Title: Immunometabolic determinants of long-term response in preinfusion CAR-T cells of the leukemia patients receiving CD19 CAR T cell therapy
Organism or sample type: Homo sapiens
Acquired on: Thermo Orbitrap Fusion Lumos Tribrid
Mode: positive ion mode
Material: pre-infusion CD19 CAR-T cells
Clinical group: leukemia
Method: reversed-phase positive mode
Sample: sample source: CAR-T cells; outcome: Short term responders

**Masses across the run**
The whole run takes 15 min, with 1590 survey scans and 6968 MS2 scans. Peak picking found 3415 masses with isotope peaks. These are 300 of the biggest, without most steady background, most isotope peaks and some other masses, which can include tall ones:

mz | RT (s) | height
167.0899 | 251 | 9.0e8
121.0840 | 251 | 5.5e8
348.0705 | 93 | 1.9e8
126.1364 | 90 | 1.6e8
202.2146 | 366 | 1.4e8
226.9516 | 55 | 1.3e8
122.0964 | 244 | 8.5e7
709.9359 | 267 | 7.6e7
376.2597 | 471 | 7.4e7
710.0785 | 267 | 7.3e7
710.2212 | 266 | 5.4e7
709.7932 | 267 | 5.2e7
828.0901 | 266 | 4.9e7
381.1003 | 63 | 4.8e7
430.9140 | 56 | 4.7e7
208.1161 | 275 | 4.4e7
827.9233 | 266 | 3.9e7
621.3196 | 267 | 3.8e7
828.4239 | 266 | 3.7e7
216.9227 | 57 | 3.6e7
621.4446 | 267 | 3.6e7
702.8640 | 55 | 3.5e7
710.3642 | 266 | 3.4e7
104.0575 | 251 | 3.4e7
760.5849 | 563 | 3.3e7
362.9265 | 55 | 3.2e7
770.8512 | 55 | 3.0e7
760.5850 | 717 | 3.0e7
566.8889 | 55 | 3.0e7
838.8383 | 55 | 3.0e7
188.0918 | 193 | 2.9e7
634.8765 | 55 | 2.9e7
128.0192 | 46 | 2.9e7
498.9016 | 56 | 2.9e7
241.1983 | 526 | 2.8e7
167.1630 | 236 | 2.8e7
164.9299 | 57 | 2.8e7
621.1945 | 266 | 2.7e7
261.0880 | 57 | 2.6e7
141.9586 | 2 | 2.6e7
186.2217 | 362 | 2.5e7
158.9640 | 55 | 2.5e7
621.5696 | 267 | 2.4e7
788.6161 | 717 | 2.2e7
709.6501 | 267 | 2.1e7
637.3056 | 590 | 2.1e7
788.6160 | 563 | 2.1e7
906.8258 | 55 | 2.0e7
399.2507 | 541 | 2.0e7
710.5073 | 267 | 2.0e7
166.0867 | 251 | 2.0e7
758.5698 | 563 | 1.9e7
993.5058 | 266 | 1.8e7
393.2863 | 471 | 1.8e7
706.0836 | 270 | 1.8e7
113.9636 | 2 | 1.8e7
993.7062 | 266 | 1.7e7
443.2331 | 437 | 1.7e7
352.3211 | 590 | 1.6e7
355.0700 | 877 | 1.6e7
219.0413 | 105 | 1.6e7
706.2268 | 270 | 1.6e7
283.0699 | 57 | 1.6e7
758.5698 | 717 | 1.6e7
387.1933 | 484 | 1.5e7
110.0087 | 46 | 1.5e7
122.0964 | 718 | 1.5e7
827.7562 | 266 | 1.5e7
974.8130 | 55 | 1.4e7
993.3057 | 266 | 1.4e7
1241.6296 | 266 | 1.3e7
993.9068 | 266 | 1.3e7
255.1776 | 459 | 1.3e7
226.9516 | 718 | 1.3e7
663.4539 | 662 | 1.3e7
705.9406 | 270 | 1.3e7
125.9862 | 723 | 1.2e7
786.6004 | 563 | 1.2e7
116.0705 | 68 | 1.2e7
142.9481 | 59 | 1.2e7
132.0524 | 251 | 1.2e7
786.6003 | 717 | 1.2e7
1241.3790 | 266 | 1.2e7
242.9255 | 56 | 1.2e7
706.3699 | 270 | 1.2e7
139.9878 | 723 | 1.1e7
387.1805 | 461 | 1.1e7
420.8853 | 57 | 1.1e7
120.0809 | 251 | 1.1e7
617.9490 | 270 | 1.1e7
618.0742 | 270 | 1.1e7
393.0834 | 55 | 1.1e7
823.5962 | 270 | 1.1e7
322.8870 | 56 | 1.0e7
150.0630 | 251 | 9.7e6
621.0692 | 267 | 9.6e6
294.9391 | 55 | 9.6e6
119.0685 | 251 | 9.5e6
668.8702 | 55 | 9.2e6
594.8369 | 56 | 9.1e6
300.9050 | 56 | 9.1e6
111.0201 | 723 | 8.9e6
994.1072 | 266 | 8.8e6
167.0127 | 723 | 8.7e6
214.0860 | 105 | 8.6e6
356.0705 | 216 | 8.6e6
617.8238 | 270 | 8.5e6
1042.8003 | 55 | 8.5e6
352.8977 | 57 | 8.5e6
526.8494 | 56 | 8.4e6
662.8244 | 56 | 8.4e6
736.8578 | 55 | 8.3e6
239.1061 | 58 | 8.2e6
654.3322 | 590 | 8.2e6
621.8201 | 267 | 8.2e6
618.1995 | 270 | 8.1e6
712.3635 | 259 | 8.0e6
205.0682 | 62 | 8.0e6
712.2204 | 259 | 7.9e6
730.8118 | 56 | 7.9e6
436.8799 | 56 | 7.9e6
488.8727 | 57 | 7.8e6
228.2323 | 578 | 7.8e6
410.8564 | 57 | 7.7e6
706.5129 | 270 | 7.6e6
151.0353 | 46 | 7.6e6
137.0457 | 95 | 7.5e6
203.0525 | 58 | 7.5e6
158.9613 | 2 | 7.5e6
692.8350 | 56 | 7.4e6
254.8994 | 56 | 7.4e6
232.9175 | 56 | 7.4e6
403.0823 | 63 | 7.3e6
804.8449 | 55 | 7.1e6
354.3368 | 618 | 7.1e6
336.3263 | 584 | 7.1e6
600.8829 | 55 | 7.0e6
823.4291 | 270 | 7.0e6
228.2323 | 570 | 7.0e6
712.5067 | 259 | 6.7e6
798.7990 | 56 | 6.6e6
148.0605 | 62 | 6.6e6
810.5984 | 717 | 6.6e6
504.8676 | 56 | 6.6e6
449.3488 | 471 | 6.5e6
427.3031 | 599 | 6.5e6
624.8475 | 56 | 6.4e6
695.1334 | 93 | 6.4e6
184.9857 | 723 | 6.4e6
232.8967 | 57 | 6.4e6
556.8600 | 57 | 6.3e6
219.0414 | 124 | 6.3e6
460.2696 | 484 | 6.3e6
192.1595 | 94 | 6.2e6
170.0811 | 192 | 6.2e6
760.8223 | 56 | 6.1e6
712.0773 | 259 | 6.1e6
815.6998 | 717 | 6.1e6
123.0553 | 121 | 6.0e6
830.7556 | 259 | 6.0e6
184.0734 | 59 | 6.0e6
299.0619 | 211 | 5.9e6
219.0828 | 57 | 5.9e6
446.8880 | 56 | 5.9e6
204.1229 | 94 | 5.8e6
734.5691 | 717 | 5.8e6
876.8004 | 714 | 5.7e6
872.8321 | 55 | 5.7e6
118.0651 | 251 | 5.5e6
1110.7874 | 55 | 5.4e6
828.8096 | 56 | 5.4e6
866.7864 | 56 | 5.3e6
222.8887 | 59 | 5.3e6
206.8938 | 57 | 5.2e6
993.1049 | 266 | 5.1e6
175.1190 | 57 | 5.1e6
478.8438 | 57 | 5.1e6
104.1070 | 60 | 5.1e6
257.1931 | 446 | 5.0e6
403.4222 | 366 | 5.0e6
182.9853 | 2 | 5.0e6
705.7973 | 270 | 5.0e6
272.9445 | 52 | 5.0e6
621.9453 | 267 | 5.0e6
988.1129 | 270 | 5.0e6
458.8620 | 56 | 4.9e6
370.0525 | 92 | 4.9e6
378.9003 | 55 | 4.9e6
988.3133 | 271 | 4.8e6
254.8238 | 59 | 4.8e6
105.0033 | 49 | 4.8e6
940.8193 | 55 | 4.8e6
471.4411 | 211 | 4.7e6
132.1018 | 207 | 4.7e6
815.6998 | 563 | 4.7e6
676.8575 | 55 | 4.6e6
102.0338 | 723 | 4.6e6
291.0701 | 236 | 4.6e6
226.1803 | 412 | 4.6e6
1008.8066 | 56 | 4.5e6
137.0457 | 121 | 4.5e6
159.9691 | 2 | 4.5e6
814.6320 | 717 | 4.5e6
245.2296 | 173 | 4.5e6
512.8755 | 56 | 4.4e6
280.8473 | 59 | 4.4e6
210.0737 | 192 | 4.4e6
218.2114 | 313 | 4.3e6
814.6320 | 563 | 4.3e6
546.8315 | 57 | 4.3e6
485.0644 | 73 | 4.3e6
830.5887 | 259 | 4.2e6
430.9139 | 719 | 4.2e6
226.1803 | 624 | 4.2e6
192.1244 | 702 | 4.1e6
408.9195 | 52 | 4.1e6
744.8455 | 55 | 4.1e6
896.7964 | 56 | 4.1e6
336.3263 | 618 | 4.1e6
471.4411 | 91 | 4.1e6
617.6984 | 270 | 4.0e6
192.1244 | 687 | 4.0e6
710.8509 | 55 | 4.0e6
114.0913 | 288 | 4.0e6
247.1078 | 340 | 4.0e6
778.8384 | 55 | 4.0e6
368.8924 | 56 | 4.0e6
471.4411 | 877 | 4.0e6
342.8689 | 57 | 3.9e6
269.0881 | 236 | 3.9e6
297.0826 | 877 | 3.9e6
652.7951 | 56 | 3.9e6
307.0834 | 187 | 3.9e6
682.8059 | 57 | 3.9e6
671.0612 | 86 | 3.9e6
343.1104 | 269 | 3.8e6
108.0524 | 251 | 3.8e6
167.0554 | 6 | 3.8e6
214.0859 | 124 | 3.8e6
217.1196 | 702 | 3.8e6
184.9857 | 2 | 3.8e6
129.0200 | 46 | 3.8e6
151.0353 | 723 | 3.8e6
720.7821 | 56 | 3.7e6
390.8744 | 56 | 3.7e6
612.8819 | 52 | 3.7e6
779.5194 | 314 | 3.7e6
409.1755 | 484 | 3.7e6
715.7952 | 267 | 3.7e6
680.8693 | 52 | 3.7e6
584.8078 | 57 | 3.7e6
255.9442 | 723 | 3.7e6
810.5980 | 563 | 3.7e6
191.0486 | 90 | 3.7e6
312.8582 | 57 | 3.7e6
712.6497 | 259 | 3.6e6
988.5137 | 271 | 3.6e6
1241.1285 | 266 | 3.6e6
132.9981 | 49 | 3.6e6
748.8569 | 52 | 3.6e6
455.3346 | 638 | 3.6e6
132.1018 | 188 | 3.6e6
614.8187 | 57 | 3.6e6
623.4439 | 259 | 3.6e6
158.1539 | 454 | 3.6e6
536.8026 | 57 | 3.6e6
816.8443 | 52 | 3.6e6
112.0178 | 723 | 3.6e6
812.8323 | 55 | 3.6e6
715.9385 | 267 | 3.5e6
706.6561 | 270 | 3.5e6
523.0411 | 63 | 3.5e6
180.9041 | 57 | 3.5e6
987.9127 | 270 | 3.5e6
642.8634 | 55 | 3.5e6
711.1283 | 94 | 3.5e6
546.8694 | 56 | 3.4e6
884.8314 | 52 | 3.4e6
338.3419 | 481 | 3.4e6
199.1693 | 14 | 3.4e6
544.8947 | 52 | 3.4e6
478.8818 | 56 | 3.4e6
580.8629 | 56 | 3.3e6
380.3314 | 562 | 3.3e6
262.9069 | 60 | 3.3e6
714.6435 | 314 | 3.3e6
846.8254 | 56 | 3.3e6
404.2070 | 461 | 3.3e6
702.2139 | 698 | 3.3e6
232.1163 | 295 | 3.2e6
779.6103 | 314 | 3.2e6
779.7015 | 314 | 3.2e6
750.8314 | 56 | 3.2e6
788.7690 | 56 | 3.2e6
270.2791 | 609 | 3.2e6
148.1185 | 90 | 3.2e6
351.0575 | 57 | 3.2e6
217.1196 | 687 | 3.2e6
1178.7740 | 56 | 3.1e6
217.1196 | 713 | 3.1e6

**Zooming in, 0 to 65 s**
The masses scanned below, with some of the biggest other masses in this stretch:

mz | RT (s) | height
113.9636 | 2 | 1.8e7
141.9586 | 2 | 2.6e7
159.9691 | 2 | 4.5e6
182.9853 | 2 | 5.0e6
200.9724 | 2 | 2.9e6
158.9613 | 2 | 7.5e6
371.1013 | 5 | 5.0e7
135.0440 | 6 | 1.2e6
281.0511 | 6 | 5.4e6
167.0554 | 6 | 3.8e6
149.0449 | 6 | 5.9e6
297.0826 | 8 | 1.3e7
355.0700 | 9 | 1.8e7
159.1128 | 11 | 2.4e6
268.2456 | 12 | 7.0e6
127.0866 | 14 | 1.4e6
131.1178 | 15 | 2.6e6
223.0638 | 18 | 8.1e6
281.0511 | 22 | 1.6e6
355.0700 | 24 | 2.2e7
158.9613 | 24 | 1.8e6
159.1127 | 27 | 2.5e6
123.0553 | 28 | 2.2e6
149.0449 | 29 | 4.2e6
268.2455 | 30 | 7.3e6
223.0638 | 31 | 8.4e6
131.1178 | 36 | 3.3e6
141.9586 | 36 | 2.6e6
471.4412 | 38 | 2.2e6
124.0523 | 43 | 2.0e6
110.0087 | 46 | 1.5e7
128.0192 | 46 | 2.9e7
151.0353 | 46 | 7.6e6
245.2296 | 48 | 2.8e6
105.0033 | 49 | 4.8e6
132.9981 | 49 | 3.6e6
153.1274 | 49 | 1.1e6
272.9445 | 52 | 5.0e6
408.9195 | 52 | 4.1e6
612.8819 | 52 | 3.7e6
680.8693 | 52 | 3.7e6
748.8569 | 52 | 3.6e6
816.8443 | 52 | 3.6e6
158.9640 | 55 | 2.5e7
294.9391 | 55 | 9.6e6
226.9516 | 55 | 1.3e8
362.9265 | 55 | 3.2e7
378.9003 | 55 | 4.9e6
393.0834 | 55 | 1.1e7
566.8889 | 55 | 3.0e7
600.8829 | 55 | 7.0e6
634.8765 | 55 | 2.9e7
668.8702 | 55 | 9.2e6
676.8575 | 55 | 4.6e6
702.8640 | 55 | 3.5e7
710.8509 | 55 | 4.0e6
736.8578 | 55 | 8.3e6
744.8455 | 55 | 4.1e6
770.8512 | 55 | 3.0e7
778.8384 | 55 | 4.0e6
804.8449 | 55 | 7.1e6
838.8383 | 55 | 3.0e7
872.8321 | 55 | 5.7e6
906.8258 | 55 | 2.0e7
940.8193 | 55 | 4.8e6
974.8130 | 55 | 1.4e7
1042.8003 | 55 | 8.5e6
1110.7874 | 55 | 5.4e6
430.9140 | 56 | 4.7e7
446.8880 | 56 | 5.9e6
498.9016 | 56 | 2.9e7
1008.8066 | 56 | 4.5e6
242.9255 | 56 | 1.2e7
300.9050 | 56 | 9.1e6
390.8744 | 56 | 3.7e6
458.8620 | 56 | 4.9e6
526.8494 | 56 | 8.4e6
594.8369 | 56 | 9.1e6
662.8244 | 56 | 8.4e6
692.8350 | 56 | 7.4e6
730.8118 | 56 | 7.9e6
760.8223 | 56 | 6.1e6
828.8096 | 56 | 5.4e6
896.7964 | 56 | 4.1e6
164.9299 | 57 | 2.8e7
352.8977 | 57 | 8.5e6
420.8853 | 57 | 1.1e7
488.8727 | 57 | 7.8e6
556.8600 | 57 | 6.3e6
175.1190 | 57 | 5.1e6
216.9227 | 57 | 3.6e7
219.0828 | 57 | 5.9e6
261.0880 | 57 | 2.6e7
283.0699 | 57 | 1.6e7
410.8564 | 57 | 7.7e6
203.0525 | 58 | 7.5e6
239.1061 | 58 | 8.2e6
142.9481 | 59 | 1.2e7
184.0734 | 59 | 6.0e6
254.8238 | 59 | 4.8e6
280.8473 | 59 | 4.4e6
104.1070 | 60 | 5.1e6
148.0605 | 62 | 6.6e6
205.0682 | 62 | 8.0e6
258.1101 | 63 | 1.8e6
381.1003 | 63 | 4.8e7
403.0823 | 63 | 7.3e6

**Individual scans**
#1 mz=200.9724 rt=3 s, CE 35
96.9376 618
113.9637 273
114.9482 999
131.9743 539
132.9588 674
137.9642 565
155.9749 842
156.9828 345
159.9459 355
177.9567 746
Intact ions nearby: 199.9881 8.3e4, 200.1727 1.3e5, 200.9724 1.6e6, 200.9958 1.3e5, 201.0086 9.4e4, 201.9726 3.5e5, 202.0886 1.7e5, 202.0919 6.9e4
Reads as inorganic or metal-containing ion. (p = 0.80)

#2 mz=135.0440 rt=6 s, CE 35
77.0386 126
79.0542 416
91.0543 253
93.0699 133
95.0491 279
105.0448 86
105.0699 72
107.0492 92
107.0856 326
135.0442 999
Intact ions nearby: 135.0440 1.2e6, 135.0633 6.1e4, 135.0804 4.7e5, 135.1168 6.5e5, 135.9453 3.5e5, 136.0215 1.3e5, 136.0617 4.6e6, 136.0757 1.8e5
The ion is C8H7O2+. (p = 1.00).
Candidates, with the chance of each:
  2-(hydroxymethyl)benzoic acid, O=C(O)c1ccccc1CO as [M+H-H2O]+ 12%
  Phthalide, O=C1OCc2ccccc21 as [M+H]+ 5%
  not listed 83%
Fragment ions:
  135.0442 C8H7O2+ (precursor)
  107.0492 C7H7O+
  91.0543 C7H7+
  79.0542 C6H7+
  77.0386 C6H5+

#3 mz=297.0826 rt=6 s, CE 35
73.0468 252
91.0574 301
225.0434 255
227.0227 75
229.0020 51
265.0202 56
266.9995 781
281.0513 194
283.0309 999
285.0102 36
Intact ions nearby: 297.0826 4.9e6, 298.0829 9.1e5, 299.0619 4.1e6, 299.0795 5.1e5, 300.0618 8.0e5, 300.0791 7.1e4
Reads as siloxane background ion. (p = 0.95)

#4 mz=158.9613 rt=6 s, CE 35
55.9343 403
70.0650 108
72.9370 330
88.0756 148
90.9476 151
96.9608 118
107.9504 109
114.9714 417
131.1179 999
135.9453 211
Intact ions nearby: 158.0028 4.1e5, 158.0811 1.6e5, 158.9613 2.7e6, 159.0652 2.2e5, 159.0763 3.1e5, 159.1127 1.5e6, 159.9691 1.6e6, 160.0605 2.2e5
Reads as salt cluster ion. (p = 0.97)

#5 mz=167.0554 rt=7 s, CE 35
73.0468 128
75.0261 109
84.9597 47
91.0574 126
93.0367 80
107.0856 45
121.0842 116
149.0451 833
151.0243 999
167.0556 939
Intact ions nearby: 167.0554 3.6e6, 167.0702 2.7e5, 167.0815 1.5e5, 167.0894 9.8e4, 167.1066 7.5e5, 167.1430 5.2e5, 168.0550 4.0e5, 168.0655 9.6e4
Ion formula probably C5H11O6+. The call may need more than this one scan. (p = 0.76).
Candidates for C5H10O6 [M+H]+, with the chance of each:
  Xylonic acid, O=C(O)C(O)C(O)C(O)CO 31%
  Xylan,Birch, OC1OC(O)C(O)C(O)C1O 3%
  not listed 66%
Fragment ions:
  167.0556 C5H11O6+ (precursor)
  151.0243 C4H7O6+
  149.0451 C5H9O5+

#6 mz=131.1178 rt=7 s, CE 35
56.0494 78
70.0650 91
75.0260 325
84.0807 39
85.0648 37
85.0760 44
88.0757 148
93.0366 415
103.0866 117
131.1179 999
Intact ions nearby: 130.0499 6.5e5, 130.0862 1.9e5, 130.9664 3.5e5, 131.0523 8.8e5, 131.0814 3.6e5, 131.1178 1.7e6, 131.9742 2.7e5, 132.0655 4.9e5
The ion is C6H15N2O+. Possibly formed in the source. The spectrum may be mixed.

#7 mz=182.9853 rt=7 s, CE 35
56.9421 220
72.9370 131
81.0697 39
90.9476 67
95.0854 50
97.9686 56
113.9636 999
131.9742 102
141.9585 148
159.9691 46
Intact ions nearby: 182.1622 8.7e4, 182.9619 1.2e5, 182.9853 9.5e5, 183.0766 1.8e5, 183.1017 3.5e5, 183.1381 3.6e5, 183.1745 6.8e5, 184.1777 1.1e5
Reads as inorganic or metal-containing ion. (p = 0.80) The spectrum may be mixed.

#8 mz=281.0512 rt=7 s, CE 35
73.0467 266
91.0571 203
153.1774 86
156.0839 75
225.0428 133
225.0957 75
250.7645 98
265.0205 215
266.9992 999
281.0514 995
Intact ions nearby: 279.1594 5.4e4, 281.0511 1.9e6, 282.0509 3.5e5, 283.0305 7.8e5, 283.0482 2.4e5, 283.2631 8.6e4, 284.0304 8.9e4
Reads as siloxane background ion. (p = 0.95)

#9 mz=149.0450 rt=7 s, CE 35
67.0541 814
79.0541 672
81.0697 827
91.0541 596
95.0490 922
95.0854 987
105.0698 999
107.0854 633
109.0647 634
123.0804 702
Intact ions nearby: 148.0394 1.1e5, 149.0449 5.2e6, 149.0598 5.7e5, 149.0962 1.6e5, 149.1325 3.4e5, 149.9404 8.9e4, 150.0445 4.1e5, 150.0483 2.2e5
Low-mass fragments fit 95.0490 C6H7O+, 79.0541 C6H7+.

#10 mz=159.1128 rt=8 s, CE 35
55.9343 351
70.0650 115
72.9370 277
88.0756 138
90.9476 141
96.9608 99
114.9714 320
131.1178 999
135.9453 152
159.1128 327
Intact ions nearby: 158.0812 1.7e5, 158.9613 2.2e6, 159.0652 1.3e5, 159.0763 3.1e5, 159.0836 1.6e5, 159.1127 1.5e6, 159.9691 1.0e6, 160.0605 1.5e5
Tentatively 4-(2-hydroxyethyl)piperazine-1-carbaldehyde, O=CN1CCN(CCO)CC1 or a related isomer (C7H14N2O2, [M+H]+). (p = 0.52) The spectrum may be mixed.
Candidates for C7H14N2O2 [M+H]+, with the chance of each:
  4-(2-hydroxyethyl)piperazine-1-carbaldehyde, O=CN1CCN(CCO)CC1 42%
  2-(2-hydroxyethyl)piperazine-1-carbaldehyde, O=CN1CCNCC1CCO 3%
  not listed 55%
Fragment ions:
  159.1128 C7H15N2O2+ (precursor)
  131.1178 C6H15N2O+
  88.0756 C4H10NO+
  70.0650 C4H8N+

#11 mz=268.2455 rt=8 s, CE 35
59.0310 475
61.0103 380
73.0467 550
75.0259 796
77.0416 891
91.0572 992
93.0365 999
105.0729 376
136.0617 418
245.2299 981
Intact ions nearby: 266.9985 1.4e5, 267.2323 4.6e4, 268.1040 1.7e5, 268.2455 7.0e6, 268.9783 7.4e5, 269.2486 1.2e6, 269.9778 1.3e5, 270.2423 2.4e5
Unknown.

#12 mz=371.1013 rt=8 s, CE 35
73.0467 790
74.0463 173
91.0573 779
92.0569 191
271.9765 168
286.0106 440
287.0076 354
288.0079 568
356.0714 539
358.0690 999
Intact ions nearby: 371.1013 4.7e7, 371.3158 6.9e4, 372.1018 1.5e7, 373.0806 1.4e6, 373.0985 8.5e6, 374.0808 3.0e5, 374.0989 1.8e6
Reads as metal adduct ion. (p = 0.50)

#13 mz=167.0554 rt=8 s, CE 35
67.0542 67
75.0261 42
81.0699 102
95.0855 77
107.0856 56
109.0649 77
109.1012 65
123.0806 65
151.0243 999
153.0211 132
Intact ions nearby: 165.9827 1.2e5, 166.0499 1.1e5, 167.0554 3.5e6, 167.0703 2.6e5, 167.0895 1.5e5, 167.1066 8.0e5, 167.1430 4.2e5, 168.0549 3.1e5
Ranked ion formulas (unconfirmed): C6H15OS2+ 0.19.

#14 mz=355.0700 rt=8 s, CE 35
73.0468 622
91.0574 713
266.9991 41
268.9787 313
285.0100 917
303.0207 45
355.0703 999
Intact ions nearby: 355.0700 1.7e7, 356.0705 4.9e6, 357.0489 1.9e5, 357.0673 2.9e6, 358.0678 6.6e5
Reads as siloxane background ion. (p = 0.95)

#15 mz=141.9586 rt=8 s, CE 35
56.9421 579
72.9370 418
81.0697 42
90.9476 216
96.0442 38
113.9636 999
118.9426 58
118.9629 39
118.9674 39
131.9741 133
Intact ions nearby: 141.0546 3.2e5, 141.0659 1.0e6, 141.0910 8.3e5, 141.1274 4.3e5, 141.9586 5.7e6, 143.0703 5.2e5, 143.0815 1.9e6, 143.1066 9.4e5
Likely iron adduct ion: FeC3H4NO2+. (p = 0.97)

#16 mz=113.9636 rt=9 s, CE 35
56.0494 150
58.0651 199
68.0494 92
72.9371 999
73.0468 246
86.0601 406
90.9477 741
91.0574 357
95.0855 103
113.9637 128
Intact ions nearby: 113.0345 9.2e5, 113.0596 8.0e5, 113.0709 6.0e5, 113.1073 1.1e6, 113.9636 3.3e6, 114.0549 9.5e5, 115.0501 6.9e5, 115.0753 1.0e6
Likely iron adduct ion: FeC2H4NO+. A better scan would help confirm this. (p = 0.95)

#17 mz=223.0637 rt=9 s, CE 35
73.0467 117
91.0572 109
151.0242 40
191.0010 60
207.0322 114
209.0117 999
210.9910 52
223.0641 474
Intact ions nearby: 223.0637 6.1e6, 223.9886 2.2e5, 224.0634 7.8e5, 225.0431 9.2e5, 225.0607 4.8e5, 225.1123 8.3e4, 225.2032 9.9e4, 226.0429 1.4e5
Reads as metal adduct ion. (p = 0.55)

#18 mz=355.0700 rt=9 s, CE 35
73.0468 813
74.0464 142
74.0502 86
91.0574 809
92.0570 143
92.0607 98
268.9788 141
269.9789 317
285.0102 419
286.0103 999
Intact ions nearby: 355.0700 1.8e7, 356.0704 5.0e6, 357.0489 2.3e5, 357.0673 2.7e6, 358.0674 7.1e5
Reads as siloxane background ion. A better scan would help confirm this. (p = 0.93)

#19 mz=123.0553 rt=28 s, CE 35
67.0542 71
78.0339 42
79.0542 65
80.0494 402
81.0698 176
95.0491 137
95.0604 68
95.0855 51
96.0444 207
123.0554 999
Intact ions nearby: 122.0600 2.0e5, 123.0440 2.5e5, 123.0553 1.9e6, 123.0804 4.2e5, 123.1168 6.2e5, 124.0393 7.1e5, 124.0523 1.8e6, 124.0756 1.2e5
[M+H]+ of C6H6N2O; probably Nicotinamide, NC(=O)c1cccnc1 or a near isomer. (p = 0.77). Likely class: Pyridines and derivatives.
Candidates for C6H6N2O [M+H]+, with the chance of each:
  Nicotinamide, NC(=O)c1cccnc1 45%
  not listed 55%
Fragment ions:
  123.0554 C6H7N2O+ (precursor)
  96.0444 C5H6NO+
  95.0604 C5H7N2+
  80.0494 C5H6N+
  78.0339 C5H4N+
  67.0542 C5H7+

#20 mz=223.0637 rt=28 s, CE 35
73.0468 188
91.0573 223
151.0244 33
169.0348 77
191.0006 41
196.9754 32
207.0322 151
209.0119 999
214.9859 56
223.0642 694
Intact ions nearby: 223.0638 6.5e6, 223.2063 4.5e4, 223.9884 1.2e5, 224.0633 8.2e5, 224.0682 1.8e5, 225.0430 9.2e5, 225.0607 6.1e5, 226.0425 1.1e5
Reads as metal adduct ion. (p = 0.55)

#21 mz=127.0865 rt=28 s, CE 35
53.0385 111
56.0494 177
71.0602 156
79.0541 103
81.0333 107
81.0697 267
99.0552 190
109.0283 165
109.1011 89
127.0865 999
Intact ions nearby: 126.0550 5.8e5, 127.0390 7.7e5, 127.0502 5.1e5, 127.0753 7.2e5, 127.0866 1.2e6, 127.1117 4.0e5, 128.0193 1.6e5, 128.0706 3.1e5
Ion formula probably C6H11N2O+. (p = 0.75) The spectrum may be mixed.
Fragment ions:
  127.0865 C6H11N2O+ (precursor)
  99.0552 C4H7N2O+
  81.0333 C5H5O+
  71.0602 C3H7N2+
  56.0494 C3H6N+
  53.0385 C4H5+

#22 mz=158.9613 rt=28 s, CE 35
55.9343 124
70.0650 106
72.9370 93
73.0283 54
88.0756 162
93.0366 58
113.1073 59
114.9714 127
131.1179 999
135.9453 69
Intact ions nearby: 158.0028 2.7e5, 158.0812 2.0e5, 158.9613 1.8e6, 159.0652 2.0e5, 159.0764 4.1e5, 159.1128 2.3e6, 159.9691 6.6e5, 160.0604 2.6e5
Reads as salt cluster ion. (p = 0.97) The spectrum may be mixed.

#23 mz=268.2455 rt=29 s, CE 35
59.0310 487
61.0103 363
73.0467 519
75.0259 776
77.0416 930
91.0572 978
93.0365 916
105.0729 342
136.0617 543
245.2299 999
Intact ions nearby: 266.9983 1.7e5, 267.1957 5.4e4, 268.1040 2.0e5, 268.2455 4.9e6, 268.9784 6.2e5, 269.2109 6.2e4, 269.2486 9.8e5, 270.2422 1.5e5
No confident match or formula.

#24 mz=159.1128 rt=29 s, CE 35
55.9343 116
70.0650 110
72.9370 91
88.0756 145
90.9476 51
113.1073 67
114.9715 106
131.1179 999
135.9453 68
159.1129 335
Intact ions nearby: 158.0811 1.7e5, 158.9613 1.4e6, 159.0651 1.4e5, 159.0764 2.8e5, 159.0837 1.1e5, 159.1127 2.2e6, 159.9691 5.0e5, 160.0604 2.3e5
[M+H]+ of C7H14N2O2, probably 4-(2-hydroxyethyl)piperazine-1-carbaldehyde, O=CN1CCN(CCO)CC1. (p = 0.71). Likely class: Diazinanes.
Candidates for C7H14N2O2 [M+H]+, with the chance of each:
  4-(2-hydroxyethyl)piperazine-1-carbaldehyde, O=CN1CCN(CCO)CC1 71%
  1-(2-hydroxyethyl)-3-methylpiperazin-2-one, CC1NCCN(CCO)C1=O 3%
  not listed 26%
Fragment ions:
  159.1129 C7H15N2O2+ (precursor)
  131.1179 C6H15N2O+
  113.1073 C6H13N2+
  88.0756 C4H10NO+
  70.0650 C4H8N+

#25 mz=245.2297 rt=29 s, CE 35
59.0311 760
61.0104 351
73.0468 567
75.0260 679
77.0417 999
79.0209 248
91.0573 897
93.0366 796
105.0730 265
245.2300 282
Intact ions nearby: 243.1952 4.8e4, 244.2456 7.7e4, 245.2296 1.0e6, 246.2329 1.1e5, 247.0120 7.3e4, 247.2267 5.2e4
Unknown.

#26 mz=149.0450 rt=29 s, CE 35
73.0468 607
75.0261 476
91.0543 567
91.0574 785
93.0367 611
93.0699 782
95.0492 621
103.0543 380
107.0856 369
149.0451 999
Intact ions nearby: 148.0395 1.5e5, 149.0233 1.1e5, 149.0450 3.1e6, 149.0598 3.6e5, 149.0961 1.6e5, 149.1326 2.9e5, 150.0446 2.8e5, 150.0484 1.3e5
Possibly a dimer of the ion at 75.0261. Low-mass fragments fit 95.0492 C6H7O+.

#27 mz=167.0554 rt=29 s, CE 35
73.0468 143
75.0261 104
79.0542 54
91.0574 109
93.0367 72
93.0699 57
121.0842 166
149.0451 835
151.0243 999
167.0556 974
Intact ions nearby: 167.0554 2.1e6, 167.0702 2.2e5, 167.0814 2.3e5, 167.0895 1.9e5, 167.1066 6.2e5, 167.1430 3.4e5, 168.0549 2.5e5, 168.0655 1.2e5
Ion formula probably C5H11O6+. The call may need more than this one scan. (p = 0.80).
Candidates for C5H10O6 [M+H]+, with the chance of each:
  Xylonic acid, O=C(O)C(O)C(O)C(O)CO 31%
  Xylan,Birch, OC1OC(O)C(O)C(O)C1O 3%
  not listed 66%
Fragment ions:
  167.0556 C5H11O6+ (precursor)
  151.0243 C4H7O6+
  149.0451 C5H9O5+

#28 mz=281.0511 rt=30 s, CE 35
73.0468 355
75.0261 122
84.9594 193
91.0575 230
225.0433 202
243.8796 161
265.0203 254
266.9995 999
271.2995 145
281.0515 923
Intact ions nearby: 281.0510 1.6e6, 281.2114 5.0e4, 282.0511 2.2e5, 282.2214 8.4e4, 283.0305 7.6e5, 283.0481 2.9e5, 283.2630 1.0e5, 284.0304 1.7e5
Reads as siloxane background ion. (p = 0.95)

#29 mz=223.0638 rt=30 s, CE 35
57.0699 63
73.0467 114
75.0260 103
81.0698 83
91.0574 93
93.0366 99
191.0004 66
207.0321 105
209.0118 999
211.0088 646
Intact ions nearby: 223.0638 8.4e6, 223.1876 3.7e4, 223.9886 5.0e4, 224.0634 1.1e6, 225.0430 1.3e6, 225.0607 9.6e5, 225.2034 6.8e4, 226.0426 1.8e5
Low-mass fragments fit 81.0698 C6H9+, 57.0699 C4H9+.

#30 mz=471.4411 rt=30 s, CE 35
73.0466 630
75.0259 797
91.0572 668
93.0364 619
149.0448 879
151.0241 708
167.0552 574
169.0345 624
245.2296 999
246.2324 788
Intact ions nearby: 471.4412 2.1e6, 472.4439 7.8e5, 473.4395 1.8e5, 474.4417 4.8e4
No annotation.

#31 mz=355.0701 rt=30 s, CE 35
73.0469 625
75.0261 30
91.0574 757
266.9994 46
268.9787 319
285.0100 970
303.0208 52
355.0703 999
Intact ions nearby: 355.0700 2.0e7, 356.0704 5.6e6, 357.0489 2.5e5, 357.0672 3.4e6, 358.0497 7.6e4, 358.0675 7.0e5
Reads as siloxane background ion. (p = 0.95)

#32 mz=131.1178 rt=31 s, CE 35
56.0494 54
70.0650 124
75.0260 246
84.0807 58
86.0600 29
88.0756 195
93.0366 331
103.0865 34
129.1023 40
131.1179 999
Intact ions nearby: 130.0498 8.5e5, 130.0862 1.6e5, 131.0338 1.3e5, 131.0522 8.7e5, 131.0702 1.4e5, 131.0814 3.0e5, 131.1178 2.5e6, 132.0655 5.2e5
The ion is C6H15N2O+. Possibly formed in the source.

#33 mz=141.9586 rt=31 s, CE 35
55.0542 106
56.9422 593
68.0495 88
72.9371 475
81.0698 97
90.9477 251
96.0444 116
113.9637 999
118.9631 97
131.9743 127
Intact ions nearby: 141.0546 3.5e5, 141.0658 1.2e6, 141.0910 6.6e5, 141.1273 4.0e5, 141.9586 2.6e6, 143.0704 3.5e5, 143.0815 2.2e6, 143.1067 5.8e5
Likely iron adduct ion: FeC3H4NO2+. (p = 0.97)

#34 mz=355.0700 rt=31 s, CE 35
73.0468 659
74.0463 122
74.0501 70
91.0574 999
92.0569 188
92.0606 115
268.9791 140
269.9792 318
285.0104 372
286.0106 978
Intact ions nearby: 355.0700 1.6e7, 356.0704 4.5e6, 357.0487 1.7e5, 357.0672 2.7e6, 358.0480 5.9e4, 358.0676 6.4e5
Reads as siloxane background ion. A better scan would help confirm this. (p = 0.93)

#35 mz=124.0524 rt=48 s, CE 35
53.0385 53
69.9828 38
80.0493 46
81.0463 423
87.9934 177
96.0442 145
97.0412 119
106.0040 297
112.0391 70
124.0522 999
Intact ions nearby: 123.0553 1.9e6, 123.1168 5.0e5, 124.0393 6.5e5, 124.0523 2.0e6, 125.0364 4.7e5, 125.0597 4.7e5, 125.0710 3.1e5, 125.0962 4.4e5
Precursor loses HCN to 97.0412, HNCO to 81.0463. Low-mass fragments fit 80.0493 C5H6N+, 53.0385 C4H5+.

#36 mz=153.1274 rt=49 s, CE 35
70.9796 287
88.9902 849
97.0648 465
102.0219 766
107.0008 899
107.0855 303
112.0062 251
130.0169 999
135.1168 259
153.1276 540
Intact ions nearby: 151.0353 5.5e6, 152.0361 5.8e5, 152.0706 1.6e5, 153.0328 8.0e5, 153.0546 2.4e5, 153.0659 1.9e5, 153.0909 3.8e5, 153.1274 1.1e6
Likely formula C10H16O ([M+H]+, ion C10H17O+). Some main peaks are unassigned, so the spectrum may be mixed. The spectrum may be mixed.

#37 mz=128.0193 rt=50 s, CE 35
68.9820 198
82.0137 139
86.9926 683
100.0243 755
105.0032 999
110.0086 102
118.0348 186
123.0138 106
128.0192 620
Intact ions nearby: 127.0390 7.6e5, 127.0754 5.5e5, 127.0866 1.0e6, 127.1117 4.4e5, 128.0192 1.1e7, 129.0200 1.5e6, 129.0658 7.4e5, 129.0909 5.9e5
Likely magnesium adduct ion: MgC3H6NO3+. (p = 0.73)

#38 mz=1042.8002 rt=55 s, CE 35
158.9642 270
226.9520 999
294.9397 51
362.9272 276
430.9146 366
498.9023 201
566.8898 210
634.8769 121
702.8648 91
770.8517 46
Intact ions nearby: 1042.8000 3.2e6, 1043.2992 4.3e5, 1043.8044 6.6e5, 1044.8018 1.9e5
Reads as salt cluster ion. (p = 0.95)

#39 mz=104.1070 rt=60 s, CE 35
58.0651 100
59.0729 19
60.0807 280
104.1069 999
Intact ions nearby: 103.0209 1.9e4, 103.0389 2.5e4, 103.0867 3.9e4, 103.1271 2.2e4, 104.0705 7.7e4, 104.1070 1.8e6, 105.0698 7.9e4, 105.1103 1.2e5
The ion is C5H14NO+. (p = 1.00). Likely class: Organonitrogen compounds. Possibly formed in the source.
Fragment ions:
  104.1069 C5H14NO+ (precursor)
  60.0807 C3H10N+
  58.0651 C3H8N+

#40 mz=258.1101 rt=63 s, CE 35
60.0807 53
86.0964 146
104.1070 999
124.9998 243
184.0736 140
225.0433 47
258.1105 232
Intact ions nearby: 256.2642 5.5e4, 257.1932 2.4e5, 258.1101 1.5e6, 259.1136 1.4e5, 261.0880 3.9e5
The ion is C8H21NO6P+. (p = 1.00). Likely class: Glycerophospholipids.
Fragment ions:
  258.1105 C8H21NO6P+ (precursor)
  184.0736 C5H15NO4P+
  124.9998 C2H6O4P+
  104.1070 C5H14NO+
  86.0964 C5H12N+
  60.0807 C3H10N+

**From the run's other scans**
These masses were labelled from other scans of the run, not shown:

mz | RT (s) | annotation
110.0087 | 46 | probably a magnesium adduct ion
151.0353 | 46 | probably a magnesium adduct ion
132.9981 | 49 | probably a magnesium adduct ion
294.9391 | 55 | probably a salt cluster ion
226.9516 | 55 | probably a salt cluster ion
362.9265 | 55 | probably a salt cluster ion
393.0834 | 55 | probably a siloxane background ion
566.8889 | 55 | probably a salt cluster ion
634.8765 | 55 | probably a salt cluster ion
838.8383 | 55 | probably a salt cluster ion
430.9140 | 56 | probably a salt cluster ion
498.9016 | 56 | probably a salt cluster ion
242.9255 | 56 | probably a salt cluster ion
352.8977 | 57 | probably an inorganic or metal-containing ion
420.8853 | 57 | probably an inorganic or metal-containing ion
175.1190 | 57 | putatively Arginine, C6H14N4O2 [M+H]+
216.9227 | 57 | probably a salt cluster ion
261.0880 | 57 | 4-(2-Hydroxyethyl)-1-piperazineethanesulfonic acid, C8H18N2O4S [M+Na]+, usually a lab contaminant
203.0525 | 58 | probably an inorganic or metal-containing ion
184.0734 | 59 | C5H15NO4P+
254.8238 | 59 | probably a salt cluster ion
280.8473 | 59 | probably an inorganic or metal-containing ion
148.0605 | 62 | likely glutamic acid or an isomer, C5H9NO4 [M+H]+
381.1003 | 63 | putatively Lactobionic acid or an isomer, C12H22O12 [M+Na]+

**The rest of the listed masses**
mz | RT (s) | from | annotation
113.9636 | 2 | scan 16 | probably an iron adduct ion
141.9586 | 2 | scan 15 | probably an iron adduct ion
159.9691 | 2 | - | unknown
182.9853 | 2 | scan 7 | probably an inorganic or metal-containing ion
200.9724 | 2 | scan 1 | probably an inorganic or metal-containing ion
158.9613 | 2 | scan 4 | probably a salt cluster ion
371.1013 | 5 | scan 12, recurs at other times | probably a metal adduct ion (perhaps background, or a peak's tail)
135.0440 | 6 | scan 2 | C8H7O2+
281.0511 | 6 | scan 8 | probably a siloxane background ion
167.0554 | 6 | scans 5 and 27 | tentatively C5H11O6+
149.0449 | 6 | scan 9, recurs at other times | unknown (perhaps background, or a peak's tail)
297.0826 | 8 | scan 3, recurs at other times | probably a siloxane background ion (perhaps background, or a peak's tail)
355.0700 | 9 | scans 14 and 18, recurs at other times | probably a siloxane background ion (perhaps background, or a peak's tail)
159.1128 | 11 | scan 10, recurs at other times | tentatively 4-(2-hydroxyethyl)piperazine-1-carbaldehyde or an isomer, C7H14N2O2 [M+H]+ (the spectrum may be mixed), usually a lab contaminant (perhaps background, or a peak's tail)
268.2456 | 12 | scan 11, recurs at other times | unknown (perhaps background, or a peak's tail)
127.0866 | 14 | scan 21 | tentatively C6H11N2O+ (the spectrum may be mixed)
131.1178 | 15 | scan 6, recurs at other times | probably C6H15N2O+ (the spectrum may be mixed) (perhaps background, or a peak's tail)
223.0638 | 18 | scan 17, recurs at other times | probably a metal adduct ion (perhaps background, or a peak's tail)
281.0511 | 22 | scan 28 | probably a siloxane background ion
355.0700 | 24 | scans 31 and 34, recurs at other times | probably a siloxane background ion (perhaps background, or a peak's tail)
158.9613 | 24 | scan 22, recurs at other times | probably a salt cluster ion (perhaps background, or a peak's tail)
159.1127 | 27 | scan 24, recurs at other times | likely 4-(2-hydroxyethyl)piperazine-1-carbaldehyde, C7H14N2O2 [M+H]+, usually a lab contaminant (perhaps background, or a peak's tail)
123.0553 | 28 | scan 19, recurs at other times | likely Nicotinamide or an isomer, C6H6N2O [M+H]+ (perhaps background, or a peak's tail)
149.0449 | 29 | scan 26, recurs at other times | unknown (perhaps background, or a peak's tail)
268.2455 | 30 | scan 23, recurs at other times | unknown (perhaps background, or a peak's tail)
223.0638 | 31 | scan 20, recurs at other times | probably a metal adduct ion (perhaps background, or a peak's tail)
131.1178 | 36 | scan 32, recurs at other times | probably C6H15N2O+ (perhaps background, or a peak's tail)
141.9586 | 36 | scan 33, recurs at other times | probably an iron adduct ion (perhaps background, or a peak's tail)
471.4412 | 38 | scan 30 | unknown
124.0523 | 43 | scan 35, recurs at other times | unknown (perhaps background, or a peak's tail)
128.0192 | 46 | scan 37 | probably a magnesium adduct ion
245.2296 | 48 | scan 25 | unknown
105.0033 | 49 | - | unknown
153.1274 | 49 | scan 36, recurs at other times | probably C10H16O [M+H]+ (the spectrum may be mixed) (perhaps background, or a peak's tail)
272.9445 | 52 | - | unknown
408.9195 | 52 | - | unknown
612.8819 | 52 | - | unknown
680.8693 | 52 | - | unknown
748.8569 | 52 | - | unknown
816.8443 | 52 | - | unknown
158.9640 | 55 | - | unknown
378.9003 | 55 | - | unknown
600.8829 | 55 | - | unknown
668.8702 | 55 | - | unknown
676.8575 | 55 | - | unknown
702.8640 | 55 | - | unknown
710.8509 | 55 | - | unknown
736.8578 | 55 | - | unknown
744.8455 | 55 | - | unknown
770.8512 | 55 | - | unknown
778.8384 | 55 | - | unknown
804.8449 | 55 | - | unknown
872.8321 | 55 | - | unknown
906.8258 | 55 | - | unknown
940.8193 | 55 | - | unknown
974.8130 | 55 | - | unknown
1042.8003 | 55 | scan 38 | probably a salt cluster ion
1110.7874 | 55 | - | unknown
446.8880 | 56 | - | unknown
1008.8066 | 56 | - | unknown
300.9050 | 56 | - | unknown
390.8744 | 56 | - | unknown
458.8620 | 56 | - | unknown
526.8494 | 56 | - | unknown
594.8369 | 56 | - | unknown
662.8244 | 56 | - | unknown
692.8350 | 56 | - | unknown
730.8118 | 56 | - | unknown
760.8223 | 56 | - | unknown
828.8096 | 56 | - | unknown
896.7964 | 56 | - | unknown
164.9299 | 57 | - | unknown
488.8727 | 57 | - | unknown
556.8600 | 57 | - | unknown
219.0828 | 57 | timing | probably [M+2Na-H]+ of the molecule that gives 175.1190 (putatively Arginine)
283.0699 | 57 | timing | probably [M+2Na-H]+ of the molecule that gives 261.0880 (C8H18N2O4S), usually a lab contaminant
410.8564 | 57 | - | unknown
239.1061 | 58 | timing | probably [M+H]+ of the molecule that gives 261.0880 (C8H18N2O4S), usually a lab contaminant
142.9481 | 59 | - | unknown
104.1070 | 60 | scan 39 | C5H14NO+
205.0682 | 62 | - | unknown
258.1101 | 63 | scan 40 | C8H21NO6P+
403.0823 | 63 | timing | probably [M+2Na-H]+ of the molecule that gives 381.1003 (putatively Lactobionic acid or an isomer)

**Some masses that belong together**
- At 57 s, 3 masses probably come from one molecule, 4-(2-Hydroxyethyl)-1-piperazineethanesulfonic acid (C8H18N2O4S), usually a lab contaminant: 261.0880 [M+Na]+, 239.1061 [M+H]+ and 283.0699 [M+2Na-H]+.
- At 57 s, 2 masses probably come from one molecule, putatively Arginine (C6H14N4O2): 175.1190 [M+H]+ and 219.0828 [M+2Na-H]+.
- At 63 s, 2 masses probably come from one molecule, putatively Lactobionic acid or an isomer (C12H22O12): 381.1003 [M+Na]+ and 403.0823 [M+2Na-H]+.